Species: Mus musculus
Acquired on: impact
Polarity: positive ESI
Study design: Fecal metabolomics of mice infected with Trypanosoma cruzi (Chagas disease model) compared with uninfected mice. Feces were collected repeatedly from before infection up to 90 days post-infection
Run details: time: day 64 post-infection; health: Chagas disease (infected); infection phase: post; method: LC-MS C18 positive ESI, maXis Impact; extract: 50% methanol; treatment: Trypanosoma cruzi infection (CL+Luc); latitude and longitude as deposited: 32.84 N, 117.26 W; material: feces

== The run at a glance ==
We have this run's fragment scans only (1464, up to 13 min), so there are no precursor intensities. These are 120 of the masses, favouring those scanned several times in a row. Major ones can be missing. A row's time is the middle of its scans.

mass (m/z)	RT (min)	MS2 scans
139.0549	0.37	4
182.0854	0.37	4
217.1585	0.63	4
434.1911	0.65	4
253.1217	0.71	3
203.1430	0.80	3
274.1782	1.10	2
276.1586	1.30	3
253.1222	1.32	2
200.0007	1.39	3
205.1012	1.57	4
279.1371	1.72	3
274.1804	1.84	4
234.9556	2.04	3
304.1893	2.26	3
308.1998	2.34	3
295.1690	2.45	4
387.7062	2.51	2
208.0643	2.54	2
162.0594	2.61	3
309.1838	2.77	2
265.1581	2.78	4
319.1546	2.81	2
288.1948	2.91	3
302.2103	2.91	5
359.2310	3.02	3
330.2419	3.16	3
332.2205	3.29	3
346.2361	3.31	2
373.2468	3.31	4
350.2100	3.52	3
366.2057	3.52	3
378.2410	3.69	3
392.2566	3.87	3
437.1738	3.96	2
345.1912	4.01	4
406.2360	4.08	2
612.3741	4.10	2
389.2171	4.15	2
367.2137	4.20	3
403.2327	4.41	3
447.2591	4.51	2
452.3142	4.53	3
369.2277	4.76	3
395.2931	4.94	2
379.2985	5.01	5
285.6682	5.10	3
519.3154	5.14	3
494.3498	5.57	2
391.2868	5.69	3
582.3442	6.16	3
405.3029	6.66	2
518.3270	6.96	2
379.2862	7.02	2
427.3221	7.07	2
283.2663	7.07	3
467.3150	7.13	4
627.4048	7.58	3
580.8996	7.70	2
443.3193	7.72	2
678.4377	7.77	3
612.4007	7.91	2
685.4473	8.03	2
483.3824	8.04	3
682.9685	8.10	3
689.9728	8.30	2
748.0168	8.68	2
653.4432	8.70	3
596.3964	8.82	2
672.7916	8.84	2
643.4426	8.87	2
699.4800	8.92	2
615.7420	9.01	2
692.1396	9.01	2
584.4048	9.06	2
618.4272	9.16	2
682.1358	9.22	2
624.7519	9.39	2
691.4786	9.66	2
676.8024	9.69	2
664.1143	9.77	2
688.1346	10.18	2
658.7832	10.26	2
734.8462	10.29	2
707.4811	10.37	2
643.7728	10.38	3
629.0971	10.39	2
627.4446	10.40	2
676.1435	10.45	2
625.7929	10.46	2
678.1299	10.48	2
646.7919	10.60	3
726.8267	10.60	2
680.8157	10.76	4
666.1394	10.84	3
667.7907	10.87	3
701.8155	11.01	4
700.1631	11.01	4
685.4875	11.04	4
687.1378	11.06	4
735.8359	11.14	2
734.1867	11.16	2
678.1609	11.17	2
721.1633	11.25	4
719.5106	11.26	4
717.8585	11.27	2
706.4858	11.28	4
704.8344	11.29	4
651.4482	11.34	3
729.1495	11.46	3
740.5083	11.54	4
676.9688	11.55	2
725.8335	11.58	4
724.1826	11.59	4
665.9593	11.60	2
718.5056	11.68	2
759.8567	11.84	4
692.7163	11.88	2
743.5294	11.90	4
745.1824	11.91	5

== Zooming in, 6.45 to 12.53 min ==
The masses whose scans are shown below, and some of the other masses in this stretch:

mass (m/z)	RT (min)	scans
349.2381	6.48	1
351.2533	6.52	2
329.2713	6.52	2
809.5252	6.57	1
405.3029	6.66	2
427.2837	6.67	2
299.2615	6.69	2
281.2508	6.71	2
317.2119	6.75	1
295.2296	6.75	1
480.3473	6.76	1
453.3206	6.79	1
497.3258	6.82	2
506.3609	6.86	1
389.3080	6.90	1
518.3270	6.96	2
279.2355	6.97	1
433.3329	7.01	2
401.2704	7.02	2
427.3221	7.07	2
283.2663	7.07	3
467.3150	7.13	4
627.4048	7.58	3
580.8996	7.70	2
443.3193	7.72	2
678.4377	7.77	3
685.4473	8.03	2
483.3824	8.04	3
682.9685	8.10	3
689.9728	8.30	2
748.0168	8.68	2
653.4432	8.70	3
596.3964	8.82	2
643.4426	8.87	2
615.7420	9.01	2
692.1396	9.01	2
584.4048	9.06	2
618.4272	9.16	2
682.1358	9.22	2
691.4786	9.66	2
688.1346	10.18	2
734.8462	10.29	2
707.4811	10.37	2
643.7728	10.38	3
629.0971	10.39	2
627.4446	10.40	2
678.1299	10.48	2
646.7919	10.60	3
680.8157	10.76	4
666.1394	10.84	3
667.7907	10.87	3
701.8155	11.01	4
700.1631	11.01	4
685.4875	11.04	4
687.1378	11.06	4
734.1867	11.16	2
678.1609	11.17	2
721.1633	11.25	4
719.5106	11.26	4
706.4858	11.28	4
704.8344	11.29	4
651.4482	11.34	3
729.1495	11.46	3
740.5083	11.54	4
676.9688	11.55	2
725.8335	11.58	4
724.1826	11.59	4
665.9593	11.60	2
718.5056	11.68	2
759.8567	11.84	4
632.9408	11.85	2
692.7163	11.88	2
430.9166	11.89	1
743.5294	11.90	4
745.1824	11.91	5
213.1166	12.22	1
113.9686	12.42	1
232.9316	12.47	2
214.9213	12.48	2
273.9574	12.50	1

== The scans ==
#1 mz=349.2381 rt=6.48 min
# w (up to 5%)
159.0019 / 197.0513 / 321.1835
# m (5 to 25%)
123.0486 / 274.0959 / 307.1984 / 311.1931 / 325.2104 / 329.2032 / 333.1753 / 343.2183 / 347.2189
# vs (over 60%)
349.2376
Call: Tentative composition C19H34NaO4+. This ion alone may not settle the call.

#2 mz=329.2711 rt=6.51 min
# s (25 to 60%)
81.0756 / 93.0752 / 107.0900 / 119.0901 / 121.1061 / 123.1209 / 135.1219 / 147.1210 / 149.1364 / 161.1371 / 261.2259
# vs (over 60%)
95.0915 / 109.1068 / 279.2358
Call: C19H37O4+; most likely C19H36O4 as [M+H]+. No structure assigned. Some main peaks are unassigned, so the spectrum may be mixed.

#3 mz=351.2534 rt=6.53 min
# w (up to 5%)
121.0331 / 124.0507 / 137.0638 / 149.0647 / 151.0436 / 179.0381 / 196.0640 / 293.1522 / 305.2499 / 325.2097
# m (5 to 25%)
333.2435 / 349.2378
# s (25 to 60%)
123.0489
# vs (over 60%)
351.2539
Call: Appears at about the same time as scan 2, and the two masses fit one molecule, C19H36O4, as [M+H]+ there and [M+Na]+ here. That would make the ion C19H36NaO4+.

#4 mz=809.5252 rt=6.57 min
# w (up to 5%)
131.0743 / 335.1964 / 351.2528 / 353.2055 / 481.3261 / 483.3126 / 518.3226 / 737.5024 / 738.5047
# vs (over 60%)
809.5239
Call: Tentative composition C39H78NaO15+. This ion alone may not settle the call.

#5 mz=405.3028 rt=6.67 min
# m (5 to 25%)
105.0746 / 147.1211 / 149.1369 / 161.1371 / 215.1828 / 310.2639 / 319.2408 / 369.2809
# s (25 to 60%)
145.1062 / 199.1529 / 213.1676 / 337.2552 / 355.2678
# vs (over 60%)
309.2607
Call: Ion formula C25H41O4+; adduct and structure open. A better scan would help confirm this. Some main peaks are unassigned, so the spectrum may be mixed.

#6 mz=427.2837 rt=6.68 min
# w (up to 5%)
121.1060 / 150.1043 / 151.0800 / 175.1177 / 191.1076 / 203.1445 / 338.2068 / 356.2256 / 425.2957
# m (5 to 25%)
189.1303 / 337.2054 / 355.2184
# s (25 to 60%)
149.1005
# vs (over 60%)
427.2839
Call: Ion formula C25H40NaO4+; adduct and structure open. This ion alone may not settle the call.

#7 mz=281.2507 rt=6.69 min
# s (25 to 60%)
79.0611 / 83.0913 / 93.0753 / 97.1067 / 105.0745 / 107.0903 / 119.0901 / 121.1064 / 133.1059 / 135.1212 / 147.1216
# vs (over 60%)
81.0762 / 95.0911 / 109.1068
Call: Ion formula C18H33O2+; adduct and structure open. Some main peaks are unassigned, so the spectrum may be mixed.

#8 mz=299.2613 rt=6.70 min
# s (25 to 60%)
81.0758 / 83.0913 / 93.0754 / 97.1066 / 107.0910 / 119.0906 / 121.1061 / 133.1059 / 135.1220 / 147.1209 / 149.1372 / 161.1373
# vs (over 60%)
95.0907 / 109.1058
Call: No confident formula. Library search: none.

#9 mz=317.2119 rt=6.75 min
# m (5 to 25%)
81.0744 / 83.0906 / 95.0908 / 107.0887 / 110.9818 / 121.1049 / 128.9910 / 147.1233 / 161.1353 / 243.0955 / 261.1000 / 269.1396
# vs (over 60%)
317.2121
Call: Tentative composition C20H29O3+. A better scan would help confirm this. Some main peaks are unassigned, so the spectrum may be mixed.

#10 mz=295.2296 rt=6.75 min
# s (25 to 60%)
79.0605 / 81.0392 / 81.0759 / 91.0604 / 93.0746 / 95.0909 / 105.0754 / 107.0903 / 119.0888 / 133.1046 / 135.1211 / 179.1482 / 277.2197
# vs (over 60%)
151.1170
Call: Tentative composition C18H31O3+. A better scan would help confirm this. Some main peaks are unassigned, so the spectrum may be mixed.

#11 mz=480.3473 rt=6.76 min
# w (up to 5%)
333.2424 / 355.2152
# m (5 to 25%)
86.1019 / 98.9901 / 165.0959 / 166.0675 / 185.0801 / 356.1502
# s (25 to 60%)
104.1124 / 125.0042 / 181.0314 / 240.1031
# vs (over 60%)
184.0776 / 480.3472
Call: C24H51NO6P+; most likely C24H50NO6P as [M+H]+. No structure assigned. Some main peaks are unassigned, so the spectrum may be mixed.

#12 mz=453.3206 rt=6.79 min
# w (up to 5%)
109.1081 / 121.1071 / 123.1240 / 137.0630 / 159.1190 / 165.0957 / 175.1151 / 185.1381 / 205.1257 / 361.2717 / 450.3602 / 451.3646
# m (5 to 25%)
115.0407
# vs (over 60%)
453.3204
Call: C24H46NaO6+; most likely C24H46O6 as [M+Na]+. No structure assigned. A better scan would help confirm this. Estimated probability 0.84.
Peaks: m/z 453.3204 precursor; m/z 361.2717 C21H38NaO3+; m/z 159.1190 C12H15+; m/z 115.0407 C5H7O3+

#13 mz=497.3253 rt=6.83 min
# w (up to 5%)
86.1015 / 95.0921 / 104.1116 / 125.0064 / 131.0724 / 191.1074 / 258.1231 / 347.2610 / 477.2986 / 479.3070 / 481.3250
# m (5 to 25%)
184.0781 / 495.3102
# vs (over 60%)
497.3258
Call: Tentative composition C29H46NaO5+. A better scan would help confirm this.

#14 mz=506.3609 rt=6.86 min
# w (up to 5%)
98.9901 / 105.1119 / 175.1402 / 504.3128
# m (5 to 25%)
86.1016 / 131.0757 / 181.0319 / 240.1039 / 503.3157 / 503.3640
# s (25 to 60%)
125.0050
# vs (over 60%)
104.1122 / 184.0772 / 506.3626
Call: Ion formula C26H53NO6P+; adduct and structure open. A better scan would help confirm this.

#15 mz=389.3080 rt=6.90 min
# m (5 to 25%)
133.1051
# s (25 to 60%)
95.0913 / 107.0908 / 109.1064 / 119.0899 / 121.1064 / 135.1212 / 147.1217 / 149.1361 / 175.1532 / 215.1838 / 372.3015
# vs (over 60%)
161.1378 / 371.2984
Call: Ion formula C25H41O3+; adduct and structure open. A better scan would help confirm this. Some main peaks are unassigned, so the spectrum may be mixed.

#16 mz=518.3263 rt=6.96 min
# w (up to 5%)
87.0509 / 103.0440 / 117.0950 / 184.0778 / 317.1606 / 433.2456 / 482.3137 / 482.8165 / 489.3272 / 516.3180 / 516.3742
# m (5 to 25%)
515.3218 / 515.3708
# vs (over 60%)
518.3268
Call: Tentative composition C26H49NO7P+.

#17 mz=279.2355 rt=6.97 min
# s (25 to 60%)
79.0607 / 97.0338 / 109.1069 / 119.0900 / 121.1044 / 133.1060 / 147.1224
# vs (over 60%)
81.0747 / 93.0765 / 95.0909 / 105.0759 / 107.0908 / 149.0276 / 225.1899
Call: Tentative composition C18H31O2+. A better scan would help confirm this. Some main peaks are unassigned, so the spectrum may be mixed.

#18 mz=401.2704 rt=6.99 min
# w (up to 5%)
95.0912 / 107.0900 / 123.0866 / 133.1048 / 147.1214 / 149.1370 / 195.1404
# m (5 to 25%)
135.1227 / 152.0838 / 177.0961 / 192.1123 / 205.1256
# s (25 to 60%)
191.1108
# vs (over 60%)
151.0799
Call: Tentative composition C23H38NaO4+. This ion alone may not settle the call. Some main peaks are unassigned, so the spectrum may be mixed.

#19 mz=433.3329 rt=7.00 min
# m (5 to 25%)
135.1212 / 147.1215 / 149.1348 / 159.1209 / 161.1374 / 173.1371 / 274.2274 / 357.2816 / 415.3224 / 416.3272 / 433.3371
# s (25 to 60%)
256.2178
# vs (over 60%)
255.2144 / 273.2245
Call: [M+H]+ of C27H44O4; a weak lead is Barbourgenin, CC1C2C(CC3C4CCC5CC(O)CCC5(C)C4CCC32C)OC12CCC(CO)CO2 or something close to it. Estimated probability 0.50.
Peaks: m/z 433.3371 precursor; m/z 415.3224 C27H43O3+; m/z 357.2816 C24H37O2+; m/z 273.2245 C19H29O+; m/z 255.2144 C19H27+; m/z 149.1348 C11H17+

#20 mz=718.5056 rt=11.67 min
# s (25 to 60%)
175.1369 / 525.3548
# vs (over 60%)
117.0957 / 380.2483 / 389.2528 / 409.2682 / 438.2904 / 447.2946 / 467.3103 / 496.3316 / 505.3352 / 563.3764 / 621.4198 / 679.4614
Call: Tentative formulas, best first: C38H73NO9P+ 0.26. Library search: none.

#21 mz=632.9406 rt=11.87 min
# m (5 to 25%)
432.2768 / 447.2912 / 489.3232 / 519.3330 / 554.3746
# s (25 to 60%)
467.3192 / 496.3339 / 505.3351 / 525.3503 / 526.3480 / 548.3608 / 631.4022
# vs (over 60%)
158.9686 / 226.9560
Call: Reads as inorganic or metal-containing ion. A better scan would help confirm this. Estimated probability 0.73.

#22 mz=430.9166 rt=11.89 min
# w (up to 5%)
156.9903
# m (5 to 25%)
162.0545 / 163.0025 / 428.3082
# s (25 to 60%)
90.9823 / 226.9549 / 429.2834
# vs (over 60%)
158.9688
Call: Reads as salt cluster ion. Estimated probability 0.84.

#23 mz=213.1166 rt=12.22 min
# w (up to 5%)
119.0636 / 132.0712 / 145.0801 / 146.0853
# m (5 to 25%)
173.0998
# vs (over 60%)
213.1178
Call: Tentative formulas, best first: C9H17N4S+ 0.13. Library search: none.

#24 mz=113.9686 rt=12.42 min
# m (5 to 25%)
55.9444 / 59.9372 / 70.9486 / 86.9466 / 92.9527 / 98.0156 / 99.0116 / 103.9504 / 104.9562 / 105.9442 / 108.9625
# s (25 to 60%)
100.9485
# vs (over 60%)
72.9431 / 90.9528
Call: Reads as inorganic or metal-containing ion. Estimated probability 0.80.

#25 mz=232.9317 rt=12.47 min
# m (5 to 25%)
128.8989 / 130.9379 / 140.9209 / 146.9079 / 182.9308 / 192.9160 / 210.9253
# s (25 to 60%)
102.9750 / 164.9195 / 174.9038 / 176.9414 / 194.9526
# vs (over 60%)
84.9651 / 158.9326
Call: Reads as inorganic or metal-containing ion. Estimated probability 0.80.

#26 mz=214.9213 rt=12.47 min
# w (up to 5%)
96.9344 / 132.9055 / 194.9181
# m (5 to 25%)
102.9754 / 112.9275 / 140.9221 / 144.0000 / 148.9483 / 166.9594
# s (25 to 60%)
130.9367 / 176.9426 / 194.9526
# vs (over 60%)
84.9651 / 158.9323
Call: Reads as inorganic or metal-containing ion. Estimated probability 0.80.

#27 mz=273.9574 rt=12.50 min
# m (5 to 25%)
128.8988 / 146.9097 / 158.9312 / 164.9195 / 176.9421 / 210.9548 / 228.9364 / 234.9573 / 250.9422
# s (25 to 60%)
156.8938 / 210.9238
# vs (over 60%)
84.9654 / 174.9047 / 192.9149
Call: Reads as inorganic or metal-containing ion. Estimated probability 0.80.

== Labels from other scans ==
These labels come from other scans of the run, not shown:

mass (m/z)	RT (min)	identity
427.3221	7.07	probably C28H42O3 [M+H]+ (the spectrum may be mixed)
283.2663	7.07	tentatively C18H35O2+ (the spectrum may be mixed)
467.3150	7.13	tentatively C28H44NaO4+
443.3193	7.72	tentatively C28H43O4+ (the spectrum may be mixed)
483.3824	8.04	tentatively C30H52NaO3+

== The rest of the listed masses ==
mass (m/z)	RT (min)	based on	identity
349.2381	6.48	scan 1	tentatively C19H34NaO4+
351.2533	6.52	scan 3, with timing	probably [M+Na]+ of the molecule that gives 329.2713 (C19H36O4)
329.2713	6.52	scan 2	probably C19H36O4 [M+H]+ (the spectrum may be mixed)
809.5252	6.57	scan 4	tentatively C39H78NaO15+
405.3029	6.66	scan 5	probably C25H41O4+ (the spectrum may be mixed)
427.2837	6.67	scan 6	probably C25H40NaO4+
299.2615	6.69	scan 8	unlabelled
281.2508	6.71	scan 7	probably C18H33O2+ (the spectrum may be mixed)
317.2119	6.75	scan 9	tentatively C20H29O3+ (the spectrum may be mixed)
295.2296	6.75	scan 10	tentatively C18H31O3+ (the spectrum may be mixed)
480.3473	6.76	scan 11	probably C24H50NO6P [M+H]+ (the spectrum may be mixed)
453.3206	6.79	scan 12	probably C24H46O6 [M+Na]+
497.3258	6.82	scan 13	tentatively C29H46NaO5+
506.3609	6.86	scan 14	probably C26H53NO6P+
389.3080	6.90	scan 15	probably C25H41O3+ (the spectrum may be mixed)
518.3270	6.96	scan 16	tentatively C26H49NO7P+
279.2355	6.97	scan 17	tentatively C18H31O2+ (the spectrum may be mixed)
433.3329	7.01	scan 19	tentatively Barbourgenin or an isomer, C27H44O4 [M+H]+
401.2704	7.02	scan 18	tentatively C23H38NaO4+ (the spectrum may be mixed)
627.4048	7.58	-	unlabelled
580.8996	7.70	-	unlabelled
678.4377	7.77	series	probably an ethoxylated polymer, in a series with steps of C2H4O
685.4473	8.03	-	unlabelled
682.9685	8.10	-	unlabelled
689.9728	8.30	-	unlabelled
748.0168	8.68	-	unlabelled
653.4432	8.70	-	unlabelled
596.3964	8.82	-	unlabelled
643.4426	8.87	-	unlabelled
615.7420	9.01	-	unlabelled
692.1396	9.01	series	probably an ethoxylated polymer, in a series with steps of C2H4O
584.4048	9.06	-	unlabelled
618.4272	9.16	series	probably an ethoxylated polymer, in a series with steps of C2H4O
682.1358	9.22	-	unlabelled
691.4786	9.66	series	probably an ethoxylated polymer, in a series with steps of C2H4O
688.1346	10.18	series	probably an ethoxylated polymer, in a series with steps of C2H4O
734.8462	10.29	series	probably an ethoxylated polymer, in a series with steps of C2H4O
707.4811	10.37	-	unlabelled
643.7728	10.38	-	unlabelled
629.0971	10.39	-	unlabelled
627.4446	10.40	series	probably an ethoxylated polymer, in a series with steps of C2H4O
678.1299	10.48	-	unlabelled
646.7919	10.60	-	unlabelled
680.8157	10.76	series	probably an ethoxylated polymer, in a series with steps of C2H4O
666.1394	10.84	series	probably an ethoxylated polymer, in a series with steps of C2H4O
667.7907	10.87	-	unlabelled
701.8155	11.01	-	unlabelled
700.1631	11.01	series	probably an ethoxylated polymer, in a series with steps of C2H4O
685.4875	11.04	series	probably an ethoxylated polymer, in a series with steps of C2H4O
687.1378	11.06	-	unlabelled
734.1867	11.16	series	probably an ethoxylated polymer, in a series with steps of C2H4O
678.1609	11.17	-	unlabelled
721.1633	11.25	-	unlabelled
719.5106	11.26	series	probably an ethoxylated polymer, in a series with steps of C2H4O
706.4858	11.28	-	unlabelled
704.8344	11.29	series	probably an ethoxylated polymer, in a series with steps of C2H4O
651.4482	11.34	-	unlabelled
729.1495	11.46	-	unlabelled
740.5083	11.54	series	probably an ethoxylated polymer, in a series with steps of C2H4O
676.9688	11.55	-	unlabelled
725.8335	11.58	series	probably an ethoxylated polymer, in a series with steps of C2H4O
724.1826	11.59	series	probably an ethoxylated polymer, in a series with steps of C2H4O
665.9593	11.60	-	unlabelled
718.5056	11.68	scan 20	unlabelled
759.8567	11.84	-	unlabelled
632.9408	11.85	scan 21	probably an inorganic or metal-containing ion
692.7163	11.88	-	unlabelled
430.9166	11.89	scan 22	probably a salt cluster ion
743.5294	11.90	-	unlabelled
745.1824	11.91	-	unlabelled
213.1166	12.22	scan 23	unlabelled
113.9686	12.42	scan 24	probably an inorganic or metal-containing ion
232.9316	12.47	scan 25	probably an inorganic or metal-containing ion
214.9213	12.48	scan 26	probably an inorganic or metal-containing ion
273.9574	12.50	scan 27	probably an inorganic or metal-containing ion

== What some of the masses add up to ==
- At 6.52 min, 2 masses probably come from one molecule, C19H36O4: 329.2713 [M+H]+ and 351.2533 [M+Na]+.